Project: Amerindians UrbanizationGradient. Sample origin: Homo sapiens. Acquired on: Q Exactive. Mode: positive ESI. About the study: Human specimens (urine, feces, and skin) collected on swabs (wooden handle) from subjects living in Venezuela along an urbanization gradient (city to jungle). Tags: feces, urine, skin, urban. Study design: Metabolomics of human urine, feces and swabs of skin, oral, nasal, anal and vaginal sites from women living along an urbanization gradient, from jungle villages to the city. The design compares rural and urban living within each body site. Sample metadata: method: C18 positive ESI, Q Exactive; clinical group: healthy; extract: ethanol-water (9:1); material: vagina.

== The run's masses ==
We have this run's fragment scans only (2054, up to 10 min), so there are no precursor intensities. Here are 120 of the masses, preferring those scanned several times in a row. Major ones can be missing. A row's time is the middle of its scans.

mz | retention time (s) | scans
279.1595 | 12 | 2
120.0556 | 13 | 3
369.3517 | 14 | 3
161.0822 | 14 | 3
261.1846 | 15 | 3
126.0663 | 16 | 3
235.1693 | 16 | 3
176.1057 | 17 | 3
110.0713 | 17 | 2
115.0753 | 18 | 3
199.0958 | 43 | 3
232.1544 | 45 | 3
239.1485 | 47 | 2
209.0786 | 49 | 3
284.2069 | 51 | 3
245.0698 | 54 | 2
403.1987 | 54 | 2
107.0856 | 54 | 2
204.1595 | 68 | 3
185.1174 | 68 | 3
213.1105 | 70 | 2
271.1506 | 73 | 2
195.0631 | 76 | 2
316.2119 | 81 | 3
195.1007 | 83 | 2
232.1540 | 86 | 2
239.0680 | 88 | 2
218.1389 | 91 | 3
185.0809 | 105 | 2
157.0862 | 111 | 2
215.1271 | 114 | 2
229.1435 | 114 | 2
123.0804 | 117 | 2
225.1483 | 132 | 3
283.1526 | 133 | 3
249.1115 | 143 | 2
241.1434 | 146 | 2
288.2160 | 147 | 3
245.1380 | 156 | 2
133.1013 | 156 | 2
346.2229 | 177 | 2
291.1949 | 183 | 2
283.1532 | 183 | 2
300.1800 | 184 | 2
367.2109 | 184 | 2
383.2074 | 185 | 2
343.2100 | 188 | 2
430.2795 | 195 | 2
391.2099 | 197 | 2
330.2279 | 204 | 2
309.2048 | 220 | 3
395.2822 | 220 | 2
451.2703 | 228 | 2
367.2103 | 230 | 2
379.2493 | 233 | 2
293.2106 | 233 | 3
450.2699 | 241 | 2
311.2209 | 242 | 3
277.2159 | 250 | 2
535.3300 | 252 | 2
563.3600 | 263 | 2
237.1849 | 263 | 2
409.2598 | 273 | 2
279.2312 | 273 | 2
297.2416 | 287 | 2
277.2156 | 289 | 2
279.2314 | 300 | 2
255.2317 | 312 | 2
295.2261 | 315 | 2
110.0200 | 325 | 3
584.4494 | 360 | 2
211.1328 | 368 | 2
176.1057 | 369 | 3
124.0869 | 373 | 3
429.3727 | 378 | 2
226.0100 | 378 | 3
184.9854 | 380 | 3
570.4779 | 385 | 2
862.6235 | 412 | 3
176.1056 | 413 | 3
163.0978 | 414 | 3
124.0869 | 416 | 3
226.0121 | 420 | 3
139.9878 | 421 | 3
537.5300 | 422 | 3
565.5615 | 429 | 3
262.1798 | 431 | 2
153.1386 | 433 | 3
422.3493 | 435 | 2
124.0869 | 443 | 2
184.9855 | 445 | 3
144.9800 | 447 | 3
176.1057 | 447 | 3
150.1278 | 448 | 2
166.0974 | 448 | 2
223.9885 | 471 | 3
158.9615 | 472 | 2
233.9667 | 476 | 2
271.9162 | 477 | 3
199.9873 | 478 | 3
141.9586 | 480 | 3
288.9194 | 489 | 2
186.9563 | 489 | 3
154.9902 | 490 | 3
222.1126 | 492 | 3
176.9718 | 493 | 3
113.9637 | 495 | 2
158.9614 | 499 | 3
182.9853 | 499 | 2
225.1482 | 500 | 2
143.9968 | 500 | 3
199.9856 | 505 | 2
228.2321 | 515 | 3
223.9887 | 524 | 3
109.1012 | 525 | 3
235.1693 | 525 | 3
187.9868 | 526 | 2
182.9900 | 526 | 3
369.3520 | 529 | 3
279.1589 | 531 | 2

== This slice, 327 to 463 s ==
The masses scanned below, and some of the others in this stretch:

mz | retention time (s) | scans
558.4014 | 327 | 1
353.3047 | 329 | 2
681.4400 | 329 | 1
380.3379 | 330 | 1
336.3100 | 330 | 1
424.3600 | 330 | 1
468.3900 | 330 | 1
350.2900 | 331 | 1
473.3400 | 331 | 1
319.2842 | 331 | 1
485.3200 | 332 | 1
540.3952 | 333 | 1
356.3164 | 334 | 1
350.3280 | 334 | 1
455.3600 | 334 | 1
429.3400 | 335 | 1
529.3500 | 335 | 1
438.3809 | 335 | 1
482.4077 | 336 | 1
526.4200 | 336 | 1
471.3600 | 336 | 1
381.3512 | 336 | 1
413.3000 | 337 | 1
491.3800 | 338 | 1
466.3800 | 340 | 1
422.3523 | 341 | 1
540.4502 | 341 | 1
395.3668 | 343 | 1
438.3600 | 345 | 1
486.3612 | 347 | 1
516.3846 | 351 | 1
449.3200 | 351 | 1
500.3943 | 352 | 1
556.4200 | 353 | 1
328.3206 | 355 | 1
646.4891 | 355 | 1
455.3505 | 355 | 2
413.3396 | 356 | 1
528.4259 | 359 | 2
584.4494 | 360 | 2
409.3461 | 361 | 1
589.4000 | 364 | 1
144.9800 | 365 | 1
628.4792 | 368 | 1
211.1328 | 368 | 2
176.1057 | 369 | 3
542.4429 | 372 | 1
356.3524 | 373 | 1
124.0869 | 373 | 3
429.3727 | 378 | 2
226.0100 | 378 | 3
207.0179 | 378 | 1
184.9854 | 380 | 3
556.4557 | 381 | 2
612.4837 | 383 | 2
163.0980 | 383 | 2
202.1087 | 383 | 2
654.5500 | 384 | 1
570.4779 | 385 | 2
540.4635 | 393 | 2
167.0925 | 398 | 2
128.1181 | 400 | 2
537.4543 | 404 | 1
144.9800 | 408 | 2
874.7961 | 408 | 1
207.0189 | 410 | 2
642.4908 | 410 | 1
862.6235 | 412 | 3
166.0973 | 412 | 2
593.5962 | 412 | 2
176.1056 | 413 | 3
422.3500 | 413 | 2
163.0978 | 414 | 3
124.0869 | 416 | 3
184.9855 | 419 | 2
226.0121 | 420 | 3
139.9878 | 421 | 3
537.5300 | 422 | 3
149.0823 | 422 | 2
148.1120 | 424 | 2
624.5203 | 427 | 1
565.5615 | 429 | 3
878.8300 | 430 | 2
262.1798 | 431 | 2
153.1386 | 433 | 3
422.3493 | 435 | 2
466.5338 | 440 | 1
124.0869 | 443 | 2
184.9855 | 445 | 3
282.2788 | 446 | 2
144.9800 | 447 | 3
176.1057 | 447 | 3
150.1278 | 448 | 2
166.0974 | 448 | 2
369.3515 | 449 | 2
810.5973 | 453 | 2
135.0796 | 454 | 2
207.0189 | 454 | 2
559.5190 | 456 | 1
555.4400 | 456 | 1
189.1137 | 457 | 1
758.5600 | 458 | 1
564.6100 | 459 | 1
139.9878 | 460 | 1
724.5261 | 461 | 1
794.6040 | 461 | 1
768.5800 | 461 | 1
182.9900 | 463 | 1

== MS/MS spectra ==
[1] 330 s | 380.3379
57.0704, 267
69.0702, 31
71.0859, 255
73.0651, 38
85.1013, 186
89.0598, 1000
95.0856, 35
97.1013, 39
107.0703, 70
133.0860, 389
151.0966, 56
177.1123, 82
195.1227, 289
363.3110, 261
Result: [M+NH4]+ of C20H42O5; probably 3,6,9,12-Tetraoxatetracosan-1-ol, CCCCCCCCCCCCOCCOCCOCCOCCO or a near isomer. Likely class: Organooxygen compounds.
Peak formulas, by exact mass: 57.0704 C4H9+ | 71.0859 C5H11+ | 85.1013 C6H13+ | 107.0703 C4H11O3+ | 151.0966 C6H15O4+ | 195.1227 C8H19O5+ | 363.3110 C20H43O5+ (loss of NH3)

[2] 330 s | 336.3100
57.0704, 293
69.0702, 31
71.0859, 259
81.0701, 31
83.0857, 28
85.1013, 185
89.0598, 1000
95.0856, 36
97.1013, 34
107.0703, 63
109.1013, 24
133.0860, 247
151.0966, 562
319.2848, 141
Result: [M+NH4]+ of C18H38O4; probably Triethylene Glycol Monododecyl Ether, CCCCCCCCCCCCOCCOCCOCCO or a near isomer. Likely class: Organooxygen compounds.
Peak formulas, by exact mass: 57.0704 C4H9+ | 71.0859 C5H11+ | 85.1013 C6H13+ | 107.0703 C4H11O3+ | 151.0966 C6H15O4+ | 319.2848 C18H39O4+ (loss of NH3)

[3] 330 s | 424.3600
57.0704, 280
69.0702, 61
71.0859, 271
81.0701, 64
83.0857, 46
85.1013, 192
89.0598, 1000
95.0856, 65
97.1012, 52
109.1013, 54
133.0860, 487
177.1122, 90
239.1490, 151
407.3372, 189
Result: Tentatively Laureth-5, CCCCCCCCCCCCOCCOCCOCCOCCOCCO or a related isomer (C22H46O6, [M+NH4]+). Likely class: Organooxygen compounds.
Peak formulas, by exact mass: 57.0704 C4H9+ | 69.0702 C5H9+ | 71.0859 C5H11+ | 81.0701 C6H9+ | 83.0857 C6H11+ | 85.1013 C6H13+ | 95.0856 C7H11+ | 97.1012 C7H13+ | 109.1013 C8H13+ | 239.1490 C10H23O6+ | 407.3372 C22H47O6+ (loss of NH3)

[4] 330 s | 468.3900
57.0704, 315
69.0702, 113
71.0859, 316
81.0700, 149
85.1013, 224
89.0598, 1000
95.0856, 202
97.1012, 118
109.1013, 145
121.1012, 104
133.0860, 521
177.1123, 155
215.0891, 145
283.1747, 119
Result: C24H54NO7+; most likely C24H50O7 as [M+NH4]+. No structure assigned.
Chance of each structure for C24H50O7 [M+NH4]+: Hexaethylene glycol monododecyl ether, CCCCCCCCCCCCOCCOCCOCCOCCOCCOCCO 0.49 | none of these 0.51
Peak formulas, by exact mass: 57.0704 C4H9+ | 69.0702 C5H9+ | 71.0859 C5H11+ | 81.0700 C6H9+ | 85.1013 C6H13+ | 95.0856 C7H11+ | 97.1012 C7H13+ | 109.1013 C8H13+ | 283.1747 C12H27O7+

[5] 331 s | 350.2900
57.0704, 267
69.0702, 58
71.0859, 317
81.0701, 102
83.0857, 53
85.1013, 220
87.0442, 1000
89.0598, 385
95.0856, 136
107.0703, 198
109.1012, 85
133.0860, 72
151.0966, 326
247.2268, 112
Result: C18H40NO5+; most likely C18H36O5 as [M+NH4]+. No structure assigned.
Chance of each structure for C18H36O5 [M+NH4]+: 4-[2-(2-decoxyethoxy)ethoxy]butanoic acid, CCCCCCCCCCOCCOCCOCCCC(=O)O 0.20 | none of these 0.80
Peak formulas, by exact mass: 57.0704 C4H9+ | 69.0702 C5H9+ | 71.0859 C5H11+ | 81.0701 C6H9+ | 83.0857 C6H11+ | 85.1013 C6H13+ | 87.0442 C4H7O2+ | 95.0856 C7H11+ | 107.0703 C4H11O3+ | 109.1012 C8H13+ | 151.0966 C6H15O4+ | 247.2268 C14H31O3+

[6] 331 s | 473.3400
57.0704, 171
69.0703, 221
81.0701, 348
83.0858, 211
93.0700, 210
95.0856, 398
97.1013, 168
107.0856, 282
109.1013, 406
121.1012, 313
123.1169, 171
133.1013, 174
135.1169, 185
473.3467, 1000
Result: Small ions: 135.1169 C10H15+, 123.1169 C9H15+, 109.1013 C8H13+, 107.0856 C8H11+, 97.1013 C7H13+, 95.0856 C7H11+, 93.0700 C7H9+, 83.0858 C6H11+, 81.0701 C6H9+, 69.0703 C5H9+, 57.0704 C4H9+.

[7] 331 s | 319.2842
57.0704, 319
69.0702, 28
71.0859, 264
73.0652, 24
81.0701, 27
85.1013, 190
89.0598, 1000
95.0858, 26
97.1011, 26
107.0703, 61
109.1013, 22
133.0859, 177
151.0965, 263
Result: Comes out with scan 2, and together they fit one molecule, C18H38O4, as [M+NH4]+ there and [M+H]+ here. [M+H]+, C18H38O4, CCCCCCCCCCCCOCCOCCOCCO, Triethylene Glycol Monododecyl Ether [level 2] Chain, branch and double-bond positions are not determined.
Peak formulas, by exact mass: 57.0704 C4H9+ | 71.0859 C5H11+ | 73.0652 C4H9O+ | 85.1013 C6H13+ | 97.1011 C7H13+ | 107.0703 C4H11O3+ | 151.0965 C6H15O4+

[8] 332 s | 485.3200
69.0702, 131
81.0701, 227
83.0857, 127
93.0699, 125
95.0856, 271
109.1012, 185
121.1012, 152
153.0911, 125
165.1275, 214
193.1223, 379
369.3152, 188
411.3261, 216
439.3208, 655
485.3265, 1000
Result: Best ion formula, uncertain: C28H46NaO5+. Another ion of the same compound would help confirm this.
Peak formulas, by exact mass: 69.0702 C5H9+ | 81.0701 C6H9+ | 83.0857 C6H11+ | 93.0699 C7H9+ | 95.0856 C7H11+ | 109.1012 C8H13+ | 153.0911 C9H13O2+ | 165.1275 C11H17O+ | 193.1223 C12H17O2+ | 439.3208 C27H44NaO3+ (loss of CH2O2) | 485.3265 C28H46NaO5+ (precursor)

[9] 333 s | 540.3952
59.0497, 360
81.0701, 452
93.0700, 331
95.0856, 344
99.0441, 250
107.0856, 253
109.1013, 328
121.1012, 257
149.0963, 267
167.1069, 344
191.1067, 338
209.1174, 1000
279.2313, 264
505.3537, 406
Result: Small ions: 109.1013 C8H13+, 107.0856 C8H11+, 95.0856 C7H11+, 93.0700 C7H9+, 81.0701 C6H9+, 59.0497 C3H7O+.

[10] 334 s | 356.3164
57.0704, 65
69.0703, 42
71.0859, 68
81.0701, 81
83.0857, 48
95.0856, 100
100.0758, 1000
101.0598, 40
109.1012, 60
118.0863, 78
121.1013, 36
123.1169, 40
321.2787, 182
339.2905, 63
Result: Best ion formula, uncertain: C21H42NO3+. This scan alone may not settle the call.
Peak formulas, by exact mass: 57.0704 C4H9+ | 69.0703 C5H9+ | 71.0859 C5H11+ | 81.0701 C6H9+ | 83.0857 C6H11+ | 95.0856 C7H11+ | 100.0758 C5H10NO+ | 109.1012 C8H13+ | 118.0863 C5H12NO2+ | 321.2787 C21H37O2+ (loss of H2O + NH3) | 339.2905 C21H39O3+ (loss of NH3)

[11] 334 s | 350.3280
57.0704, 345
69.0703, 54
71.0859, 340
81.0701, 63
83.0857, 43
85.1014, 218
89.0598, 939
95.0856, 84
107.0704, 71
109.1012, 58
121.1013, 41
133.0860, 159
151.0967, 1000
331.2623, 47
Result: Tentatively 2-[2-(2-tridecoxyethoxy)ethoxy]ethanol, CCCCCCCCCCCCCOCCOCCOCCO or a related isomer (C19H40O4, [M+NH4]+). Likely class: Organooxygen compounds.
Peak formulas, by exact mass: 57.0704 C4H9+ | 69.0703 C5H9+ | 71.0859 C5H11+ | 81.0701 C6H9+ | 83.0857 C6H11+ | 85.1014 C6H13+ | 95.0856 C7H11+ | 107.0704 C4H11O3+ | 109.1012 C8H13+ | 151.0967 C6H15O4+

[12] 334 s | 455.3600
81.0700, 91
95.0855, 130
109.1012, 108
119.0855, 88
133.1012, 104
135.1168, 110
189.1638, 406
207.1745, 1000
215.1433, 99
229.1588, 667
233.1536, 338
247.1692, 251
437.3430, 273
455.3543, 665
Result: Tentative formulas, best first: C24H47N4O4+ 0.08. Small ions: 135.1168 C10H15+, 119.0855 C9H11+, 109.1012 C8H13+, 95.0855 C7H11+, 81.0700 C6H9+.

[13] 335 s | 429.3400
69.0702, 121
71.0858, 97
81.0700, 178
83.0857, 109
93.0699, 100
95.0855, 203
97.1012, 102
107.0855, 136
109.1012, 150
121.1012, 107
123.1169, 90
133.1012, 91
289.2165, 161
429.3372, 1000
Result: Small ions: 123.1169 C9H15+, 109.1012 C8H13+, 107.0855 C8H11+, 97.1012 C7H13+, 95.0855 C7H11+, 93.0699 C7H9+, 83.0857 C6H11+, 81.0700 C6H9+, 71.0858 C5H11+, 69.0702 C5H9+.

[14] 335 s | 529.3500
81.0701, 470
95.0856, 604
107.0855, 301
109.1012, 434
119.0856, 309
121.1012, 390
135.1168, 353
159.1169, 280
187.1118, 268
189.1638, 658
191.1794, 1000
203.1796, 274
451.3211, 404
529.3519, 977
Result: C30H50NaO6+; most likely C30H50O6 as [M+Na]+. No structure assigned.
Peak formulas, by exact mass: 81.0701 C6H9+ | 95.0856 C7H11+ | 107.0855 C8H11+ | 109.1012 C8H13+ | 119.0856 C9H11+ | 135.1168 C10H15+ | 159.1169 C12H15+ | 187.1118 C13H15O+ | 189.1638 C14H21+ | 191.1794 C14H23+ | 203.1796 C15H23+ | 529.3519 C30H50NaO6+ (precursor)

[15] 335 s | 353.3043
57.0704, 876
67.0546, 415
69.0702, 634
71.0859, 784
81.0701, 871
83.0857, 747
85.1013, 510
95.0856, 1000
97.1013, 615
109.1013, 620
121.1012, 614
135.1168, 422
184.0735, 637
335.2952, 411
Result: Losses from the precursor: H2O to 335.2952. Small ions: 135.1168 C10H15+, 109.1013 C8H13+, 97.1013 C7H13+, 95.0856 C7H11+, 85.1013 C6H13+, 83.0857 C6H11+, 81.0701 C6H9+, 71.0859 C5H11+, 69.0702 C5H9+, 67.0546 C5H7+, 57.0704 C4H9+.

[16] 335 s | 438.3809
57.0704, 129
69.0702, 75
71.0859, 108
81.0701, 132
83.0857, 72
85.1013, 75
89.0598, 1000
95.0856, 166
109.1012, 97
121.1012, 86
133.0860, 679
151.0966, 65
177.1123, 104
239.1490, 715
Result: C23H52NO6+; most likely C23H48O6 as [M+NH4]+. No structure assigned. This scan alone may not settle the call.
Chance of each structure for C23H48O6 [M+NH4]+: 2-[2-[2-[2-(2-tridecoxyethoxy)ethoxy]ethoxy]ethoxy]ethanol, CCCCCCCCCCCCCOCCOCCOCCOCCOCCO 0.20 | none of these 0.80
Peak formulas, by exact mass: 57.0704 C4H9+ | 69.0702 C5H9+ | 71.0859 C5H11+ | 81.0701 C6H9+ | 83.0857 C6H11+ | 85.1013 C6H13+ | 95.0856 C7H11+ | 109.1012 C8H13+ | 151.0966 C6H15O4+ | 239.1490 C10H23O6+

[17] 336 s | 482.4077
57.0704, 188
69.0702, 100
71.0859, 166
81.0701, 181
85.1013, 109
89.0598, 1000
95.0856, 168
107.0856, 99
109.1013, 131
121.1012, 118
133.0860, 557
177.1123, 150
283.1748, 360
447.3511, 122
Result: C25H56NO7+; most likely C25H52O7 as [M+NH4]+. No structure assigned. This scan alone may not settle the call.
Chance of each structure for C25H52O7 [M+NH4]+: CCCCCCCCCCCCCOCCOCCOCCOCCOCCOCCO 0.22 | CCCCCCCCCCCC(C)OCCOCCOCCOCCOCCOCCO (in silico) 0.06 | none of these 0.72
Peak formulas, by exact mass: 57.0704 C4H9+ | 69.0702 C5H9+ | 71.0859 C5H11+ | 81.0701 C6H9+ | 85.1013 C6H13+ | 95.0856 C7H11+ | 107.0856 C8H11+ | 109.1013 C8H13+ | 283.1748 C12H27O7+

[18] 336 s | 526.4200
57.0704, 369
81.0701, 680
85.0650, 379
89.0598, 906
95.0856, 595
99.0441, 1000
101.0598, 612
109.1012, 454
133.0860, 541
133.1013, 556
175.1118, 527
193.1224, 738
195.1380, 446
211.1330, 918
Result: Small ions: 109.1012 C8H13+, 95.0856 C7H11+, 89.0598 C4H9O2+, 81.0701 C6H9+, 57.0704 C4H9+. Often a marker: 89.0598 (polyethylene glycol unit); isomers are possible.

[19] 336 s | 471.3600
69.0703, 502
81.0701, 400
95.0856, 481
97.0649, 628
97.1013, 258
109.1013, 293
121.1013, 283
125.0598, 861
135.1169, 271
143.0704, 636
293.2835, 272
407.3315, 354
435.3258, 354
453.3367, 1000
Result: Small ions: 135.1169 C10H15+, 109.1013 C8H13+, 97.1013 C7H13+, 95.0856 C7H11+, 81.0701 C6H9+, 69.0703 C5H9+.

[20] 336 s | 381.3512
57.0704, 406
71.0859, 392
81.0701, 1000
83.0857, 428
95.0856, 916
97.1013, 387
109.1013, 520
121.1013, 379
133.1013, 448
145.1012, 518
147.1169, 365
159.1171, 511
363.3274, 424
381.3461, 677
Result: Small ions: 159.1171 C12H15+, 147.1169 C11H15+, 145.1012 C11H13+, 109.1013 C8H13+, 97.1013 C7H13+, 95.0856 C7H11+, 83.0857 C6H11+, 81.0701 C6H9+, 71.0859 C5H11+, 57.0704 C4H9+.

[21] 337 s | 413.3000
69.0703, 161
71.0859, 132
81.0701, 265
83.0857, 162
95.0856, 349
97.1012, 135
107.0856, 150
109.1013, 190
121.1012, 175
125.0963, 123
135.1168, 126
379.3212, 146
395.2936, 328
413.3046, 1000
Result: Tentative formulas, best first: C25H42NaO3+ 0.12. Small ions: 135.1168 C10H15+, 109.1013 C8H13+, 107.0856 C8H11+, 97.1012 C7H13+, 95.0856 C7H11+, 83.0857 C6H11+, 81.0701 C6H9+, 71.0859 C5H11+, 69.0703 C5H9+.

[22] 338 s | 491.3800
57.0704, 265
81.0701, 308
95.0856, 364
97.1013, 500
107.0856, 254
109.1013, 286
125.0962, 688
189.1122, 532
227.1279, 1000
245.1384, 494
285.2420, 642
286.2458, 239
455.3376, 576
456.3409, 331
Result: Small ions: 109.1013 C8H13+, 107.0856 C8H11+, 97.1013 C7H13+, 95.0856 C7H11+, 81.0701 C6H9+, 57.0704 C4H9+.

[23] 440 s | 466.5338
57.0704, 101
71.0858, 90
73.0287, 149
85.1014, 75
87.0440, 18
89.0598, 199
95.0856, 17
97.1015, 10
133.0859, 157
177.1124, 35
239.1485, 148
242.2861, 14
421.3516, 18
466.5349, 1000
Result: Small ions: 95.0856 C7H11+, 89.0598 C4H9O2+, 87.0440 C4H7O2+, 85.1014 C6H13+, 73.0287 C3H5O2+, 71.0858 C5H11+, 57.0704 C4H9+. Often a marker: 89.0598 (polyethylene glycol unit); isomers are possible.

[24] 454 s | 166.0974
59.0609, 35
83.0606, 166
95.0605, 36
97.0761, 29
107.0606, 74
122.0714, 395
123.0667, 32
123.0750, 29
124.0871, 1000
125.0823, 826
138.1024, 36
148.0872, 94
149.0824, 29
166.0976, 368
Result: C8H12N3O+; most likely C8H11N3O as [M+H]+. No structure assigned.
Chance of each structure for C8H11N3O [M+H]+: N-[(2-methylpyrimidin-4-yl)methyl]acetamide, CC(=O)NCc1ccnc(C)n1 0.05 | CC(=O)Cc1cnc(C)nc1N (in silico) 0.05 | Cc1ncc(CCC=O)c(N)n1 (in silico) 0.03 | none of these 0.87
Peak formulas, by exact mass: 83.0606 C4H7N2+ (loss of C4H5NO) | 107.0606 C6H7N2+ (loss of C2H5NO) | 122.0714 C6H8N3+ (loss of C2H4O) | 124.0871 C6H10N3+ (loss of C2H2O) | 148.0872 C8H10N3+ (loss of H2O) | 166.0976 C8H12N3O+ (precursor)

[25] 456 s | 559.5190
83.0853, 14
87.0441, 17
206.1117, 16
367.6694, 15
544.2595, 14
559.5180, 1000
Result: Best ion formula, uncertain: C36H67N2O2+.

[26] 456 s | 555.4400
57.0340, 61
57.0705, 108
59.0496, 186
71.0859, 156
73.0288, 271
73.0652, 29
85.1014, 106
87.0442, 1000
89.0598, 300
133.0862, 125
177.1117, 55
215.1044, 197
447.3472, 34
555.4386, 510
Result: Small ions: 89.0598 C4H9O2+, 87.0442 C4H7O2+, 85.1014 C6H13+, 73.0288 C3H5O2+, 71.0859 C5H11+, 59.0496 C3H7O+, 57.0705 C4H9+, 57.0340 C3H5O+. Often a marker: 89.0598 (polyethylene glycol unit); isomers are possible.

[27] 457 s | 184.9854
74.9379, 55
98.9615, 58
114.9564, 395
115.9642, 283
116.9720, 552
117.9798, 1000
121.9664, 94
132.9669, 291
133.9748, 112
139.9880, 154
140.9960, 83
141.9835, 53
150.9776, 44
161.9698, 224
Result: Likely inorganic or metal-containing ion.

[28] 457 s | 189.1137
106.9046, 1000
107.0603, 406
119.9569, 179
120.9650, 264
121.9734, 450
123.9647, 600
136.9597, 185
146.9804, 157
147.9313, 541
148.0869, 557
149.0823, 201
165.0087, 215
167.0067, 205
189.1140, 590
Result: Best ion formula, uncertain: C10H13N4+. The call may need more than this one scan. Some main peaks are unassigned, so the spectrum may be mixed.

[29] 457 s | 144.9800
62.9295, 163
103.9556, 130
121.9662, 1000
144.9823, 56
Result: Likely inorganic or metal-containing ion. This scan alone may not settle the call.

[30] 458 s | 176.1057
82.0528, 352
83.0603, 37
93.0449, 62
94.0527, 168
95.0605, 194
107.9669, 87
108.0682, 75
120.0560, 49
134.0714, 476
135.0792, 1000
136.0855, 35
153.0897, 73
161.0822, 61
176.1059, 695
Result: Unknown.

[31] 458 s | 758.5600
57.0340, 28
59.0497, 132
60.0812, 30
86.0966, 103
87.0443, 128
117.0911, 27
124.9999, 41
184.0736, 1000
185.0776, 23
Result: A weak lead: PC 34:3, C42H78NO8P, [M+H]+. What was isolated is the M+2 isotope of that ion.

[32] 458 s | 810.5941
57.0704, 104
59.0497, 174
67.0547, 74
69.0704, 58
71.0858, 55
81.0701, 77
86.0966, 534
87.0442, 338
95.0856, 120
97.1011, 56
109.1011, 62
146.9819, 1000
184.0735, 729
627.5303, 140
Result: Best ion formula, uncertain: C46H85NO8P+. This scan alone may not settle the call.
Peak formulas, by exact mass: 57.0704 C4H9+ | 59.0497 C3H7O+ | 67.0547 C5H7+ | 69.0704 C5H9+ | 71.0858 C5H11+ | 81.0701 C6H9+ | 86.0966 C5H12N+ | 87.0442 C4H7O2+ | 95.0856 C7H11+ | 97.1011 C7H13+ | 109.1011 C8H13+ | 184.0735 C5H15NO4P+

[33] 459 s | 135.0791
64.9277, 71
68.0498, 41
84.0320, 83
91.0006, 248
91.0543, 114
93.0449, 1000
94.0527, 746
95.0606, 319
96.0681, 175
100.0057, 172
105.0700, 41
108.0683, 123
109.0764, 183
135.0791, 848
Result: Losses from the precursor: HCN to 108.0683. Small ions: 95.0606 C5H7N2+, 93.0449 C5H5N2+, 91.0543 C7H7+.

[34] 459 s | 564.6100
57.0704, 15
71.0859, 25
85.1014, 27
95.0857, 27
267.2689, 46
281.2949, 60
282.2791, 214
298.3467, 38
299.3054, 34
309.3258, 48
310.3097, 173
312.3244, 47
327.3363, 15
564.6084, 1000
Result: Tentative formulas, best first: C38H78NO+ 0.26. Small ions: 95.0857 C7H11+, 85.1014 C6H13+, 71.0859 C5H11+, 57.0704 C4H9+.

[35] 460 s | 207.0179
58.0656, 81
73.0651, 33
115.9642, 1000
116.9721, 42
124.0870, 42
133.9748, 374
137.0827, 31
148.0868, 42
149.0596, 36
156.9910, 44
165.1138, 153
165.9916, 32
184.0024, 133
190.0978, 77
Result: Likely inorganic or metal-containing ion. This scan alone may not settle the call.

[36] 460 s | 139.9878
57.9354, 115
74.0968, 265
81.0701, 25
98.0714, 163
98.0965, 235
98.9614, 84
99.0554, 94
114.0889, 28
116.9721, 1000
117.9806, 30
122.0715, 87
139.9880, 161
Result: Likely nickel adduct ion: NiC4H6N2+.

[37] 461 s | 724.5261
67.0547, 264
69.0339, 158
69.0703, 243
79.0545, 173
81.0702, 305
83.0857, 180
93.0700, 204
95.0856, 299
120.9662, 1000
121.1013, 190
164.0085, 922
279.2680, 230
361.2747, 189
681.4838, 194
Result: Best ion formula, uncertain: C41H75NO7P+. Likely class: Glycerophospholipids. This scan alone may not settle the call.
Peak formulas, by exact mass: 67.0547 C5H7+ | 69.0339 C4H5O+ | 69.0703 C5H9+ | 79.0545 C6H7+ | 81.0702 C6H9+ | 83.0857 C6H11+ | 93.0700 C7H9+ | 95.0856 C7H11+ | 279.2680 C19H35O+ | 361.2747 C23H37O3+ | 681.4838 C39H70O7P+ (loss of C2H5N)

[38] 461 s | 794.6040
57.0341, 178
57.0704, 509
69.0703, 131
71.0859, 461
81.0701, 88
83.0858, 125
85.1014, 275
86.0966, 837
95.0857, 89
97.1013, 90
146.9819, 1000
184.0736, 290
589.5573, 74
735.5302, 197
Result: Ion formula C46H85NO7P+; adduct and structure open. Likely class: Glycerophospholipids. This scan alone may not settle the call.
Peak formulas, by exact mass: 57.0341 C3H5O+ | 57.0704 C4H9+ | 69.0703 C5H9+ | 71.0859 C5H11+ | 81.0701 C6H9+ | 83.0858 C6H11+ | 85.1014 C6H13+ | 86.0966 C5H12N+ | 95.0857 C7H11+ | 97.1013 C7H13+ | 184.0736 C5H15NO4P+ | 589.5573 C39H73O3+ | 735.5302 C43H76O7P+ (loss of C3H9N)

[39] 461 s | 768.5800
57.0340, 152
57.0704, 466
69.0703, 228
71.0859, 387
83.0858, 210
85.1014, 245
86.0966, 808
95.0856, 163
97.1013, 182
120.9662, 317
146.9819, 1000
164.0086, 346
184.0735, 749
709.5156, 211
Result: Small ions: 97.1013 C7H13+, 95.0856 C7H11+, 86.0966 C5H12N+, 85.1014 C6H13+, 83.0858 C6H11+, 71.0859 C5H11+, 69.0703 C5H9+, 57.0704 C4H9+, 57.0340 C3H5O+.

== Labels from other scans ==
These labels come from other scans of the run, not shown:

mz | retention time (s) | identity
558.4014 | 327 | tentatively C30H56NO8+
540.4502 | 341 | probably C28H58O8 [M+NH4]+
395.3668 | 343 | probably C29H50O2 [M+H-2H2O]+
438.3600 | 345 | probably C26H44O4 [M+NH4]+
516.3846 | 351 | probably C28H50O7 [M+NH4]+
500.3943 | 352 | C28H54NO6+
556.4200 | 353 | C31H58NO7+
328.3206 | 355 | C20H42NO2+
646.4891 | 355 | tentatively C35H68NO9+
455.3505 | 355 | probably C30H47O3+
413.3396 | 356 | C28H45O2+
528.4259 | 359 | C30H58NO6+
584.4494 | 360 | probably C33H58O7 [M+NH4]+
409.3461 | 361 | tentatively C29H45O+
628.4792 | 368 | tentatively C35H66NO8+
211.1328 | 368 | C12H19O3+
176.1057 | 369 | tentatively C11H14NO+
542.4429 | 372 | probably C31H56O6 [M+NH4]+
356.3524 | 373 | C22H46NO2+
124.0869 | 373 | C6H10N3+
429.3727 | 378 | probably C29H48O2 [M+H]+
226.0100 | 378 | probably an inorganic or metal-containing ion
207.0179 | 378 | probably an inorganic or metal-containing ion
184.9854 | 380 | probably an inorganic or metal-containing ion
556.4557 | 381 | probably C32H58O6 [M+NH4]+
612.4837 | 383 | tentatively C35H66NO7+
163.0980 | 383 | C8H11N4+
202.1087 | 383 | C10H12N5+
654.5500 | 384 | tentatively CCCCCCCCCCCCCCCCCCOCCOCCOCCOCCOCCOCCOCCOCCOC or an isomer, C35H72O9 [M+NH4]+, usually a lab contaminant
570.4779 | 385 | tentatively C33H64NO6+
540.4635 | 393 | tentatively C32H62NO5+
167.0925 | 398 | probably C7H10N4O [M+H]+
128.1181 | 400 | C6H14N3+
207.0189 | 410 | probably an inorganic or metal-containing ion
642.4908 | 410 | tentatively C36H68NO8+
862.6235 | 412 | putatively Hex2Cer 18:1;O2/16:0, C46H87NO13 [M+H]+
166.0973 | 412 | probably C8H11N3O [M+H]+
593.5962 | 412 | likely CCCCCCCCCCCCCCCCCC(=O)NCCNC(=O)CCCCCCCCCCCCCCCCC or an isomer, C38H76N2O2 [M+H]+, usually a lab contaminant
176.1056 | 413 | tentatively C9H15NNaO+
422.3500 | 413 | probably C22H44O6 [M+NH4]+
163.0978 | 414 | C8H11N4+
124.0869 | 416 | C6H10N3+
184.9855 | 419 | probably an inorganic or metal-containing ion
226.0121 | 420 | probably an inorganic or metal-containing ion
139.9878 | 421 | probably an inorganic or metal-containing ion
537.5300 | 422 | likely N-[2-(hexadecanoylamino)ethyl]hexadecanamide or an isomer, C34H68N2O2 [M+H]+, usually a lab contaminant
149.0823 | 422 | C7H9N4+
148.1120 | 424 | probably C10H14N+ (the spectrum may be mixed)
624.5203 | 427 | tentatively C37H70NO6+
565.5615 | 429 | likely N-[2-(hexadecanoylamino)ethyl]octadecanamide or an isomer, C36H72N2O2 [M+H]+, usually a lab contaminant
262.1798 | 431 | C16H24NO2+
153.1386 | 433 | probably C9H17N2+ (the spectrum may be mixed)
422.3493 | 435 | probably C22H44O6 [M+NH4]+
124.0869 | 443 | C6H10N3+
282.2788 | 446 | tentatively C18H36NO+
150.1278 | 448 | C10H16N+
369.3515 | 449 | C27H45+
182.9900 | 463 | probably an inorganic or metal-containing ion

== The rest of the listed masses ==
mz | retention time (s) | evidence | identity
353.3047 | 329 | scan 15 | unknown
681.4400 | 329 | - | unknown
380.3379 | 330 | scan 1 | likely 3,6,9,12-Tetraoxatetracosan-1-ol or an isomer, C20H42O5 [M+NH4]+, usually a lab contaminant
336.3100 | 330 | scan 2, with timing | probably [M+NH4]+ of the molecule that gives 319.2842 (putatively Triethylene Glycol Monododecyl Ether or an isomer), usually a lab contaminant
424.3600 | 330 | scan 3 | tentatively Laureth-5 or an isomer, C22H46O6 [M+NH4]+, usually a lab contaminant
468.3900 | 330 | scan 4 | probably C24H50O7 [M+NH4]+
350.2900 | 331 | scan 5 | probably C18H36O5 [M+NH4]+
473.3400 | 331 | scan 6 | unknown
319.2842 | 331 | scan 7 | putatively Triethylene Glycol Monododecyl Ether or an isomer, C18H38O4 [M+H]+, usually a lab contaminant
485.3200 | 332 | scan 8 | tentatively C28H46NaO5+
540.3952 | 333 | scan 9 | unknown
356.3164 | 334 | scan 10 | tentatively C21H42NO3+
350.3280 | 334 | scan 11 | tentatively 2-[2-(2-tridecoxyethoxy)ethoxy]ethanol or an isomer, C19H40O4 [M+NH4]+, usually a lab contaminant
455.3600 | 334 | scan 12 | unknown
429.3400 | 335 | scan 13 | unknown
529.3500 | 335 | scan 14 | probably C30H50O6 [M+Na]+
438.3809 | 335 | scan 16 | probably C23H48O6 [M+NH4]+
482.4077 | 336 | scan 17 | probably C25H52O7 [M+NH4]+
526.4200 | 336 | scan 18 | unknown
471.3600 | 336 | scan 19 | unknown
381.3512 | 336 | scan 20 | unknown
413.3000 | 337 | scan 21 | unknown
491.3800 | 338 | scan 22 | unknown
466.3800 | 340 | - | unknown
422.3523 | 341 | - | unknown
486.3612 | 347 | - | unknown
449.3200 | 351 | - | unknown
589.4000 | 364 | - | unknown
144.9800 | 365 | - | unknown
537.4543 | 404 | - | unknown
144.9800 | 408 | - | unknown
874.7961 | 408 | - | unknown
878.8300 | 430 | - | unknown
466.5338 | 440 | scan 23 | unknown
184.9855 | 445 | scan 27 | probably an inorganic or metal-containing ion
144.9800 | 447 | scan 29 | probably an inorganic or metal-containing ion
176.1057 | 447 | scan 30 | unknown
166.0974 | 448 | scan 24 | probably C8H11N3O [M+H]+
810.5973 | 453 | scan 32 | tentatively C46H85NO8P+
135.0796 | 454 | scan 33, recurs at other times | unknown (perhaps background, or a peak's tail)
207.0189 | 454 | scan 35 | probably an inorganic or metal-containing ion
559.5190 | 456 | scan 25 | tentatively C36H67N2O2+
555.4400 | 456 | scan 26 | unknown
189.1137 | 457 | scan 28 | tentatively C10H13N4+ (the spectrum may be mixed)
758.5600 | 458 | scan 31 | perhaps an isotope peak of C42H79NO8P+
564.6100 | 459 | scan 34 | unknown
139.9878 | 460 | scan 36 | probably a nickel adduct ion
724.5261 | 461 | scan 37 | tentatively C41H75NO7P+
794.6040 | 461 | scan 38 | probably C46H85NO7P+
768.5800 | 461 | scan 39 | unknown

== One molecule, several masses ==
- At 331 s, 2 masses probably come from one molecule, putatively Triethylene Glycol Monododecyl Ether or an isomer (C18H38O4), usually a lab contaminant: 319.2842 [M+H]+ and 336.3100 [M+NH4]+.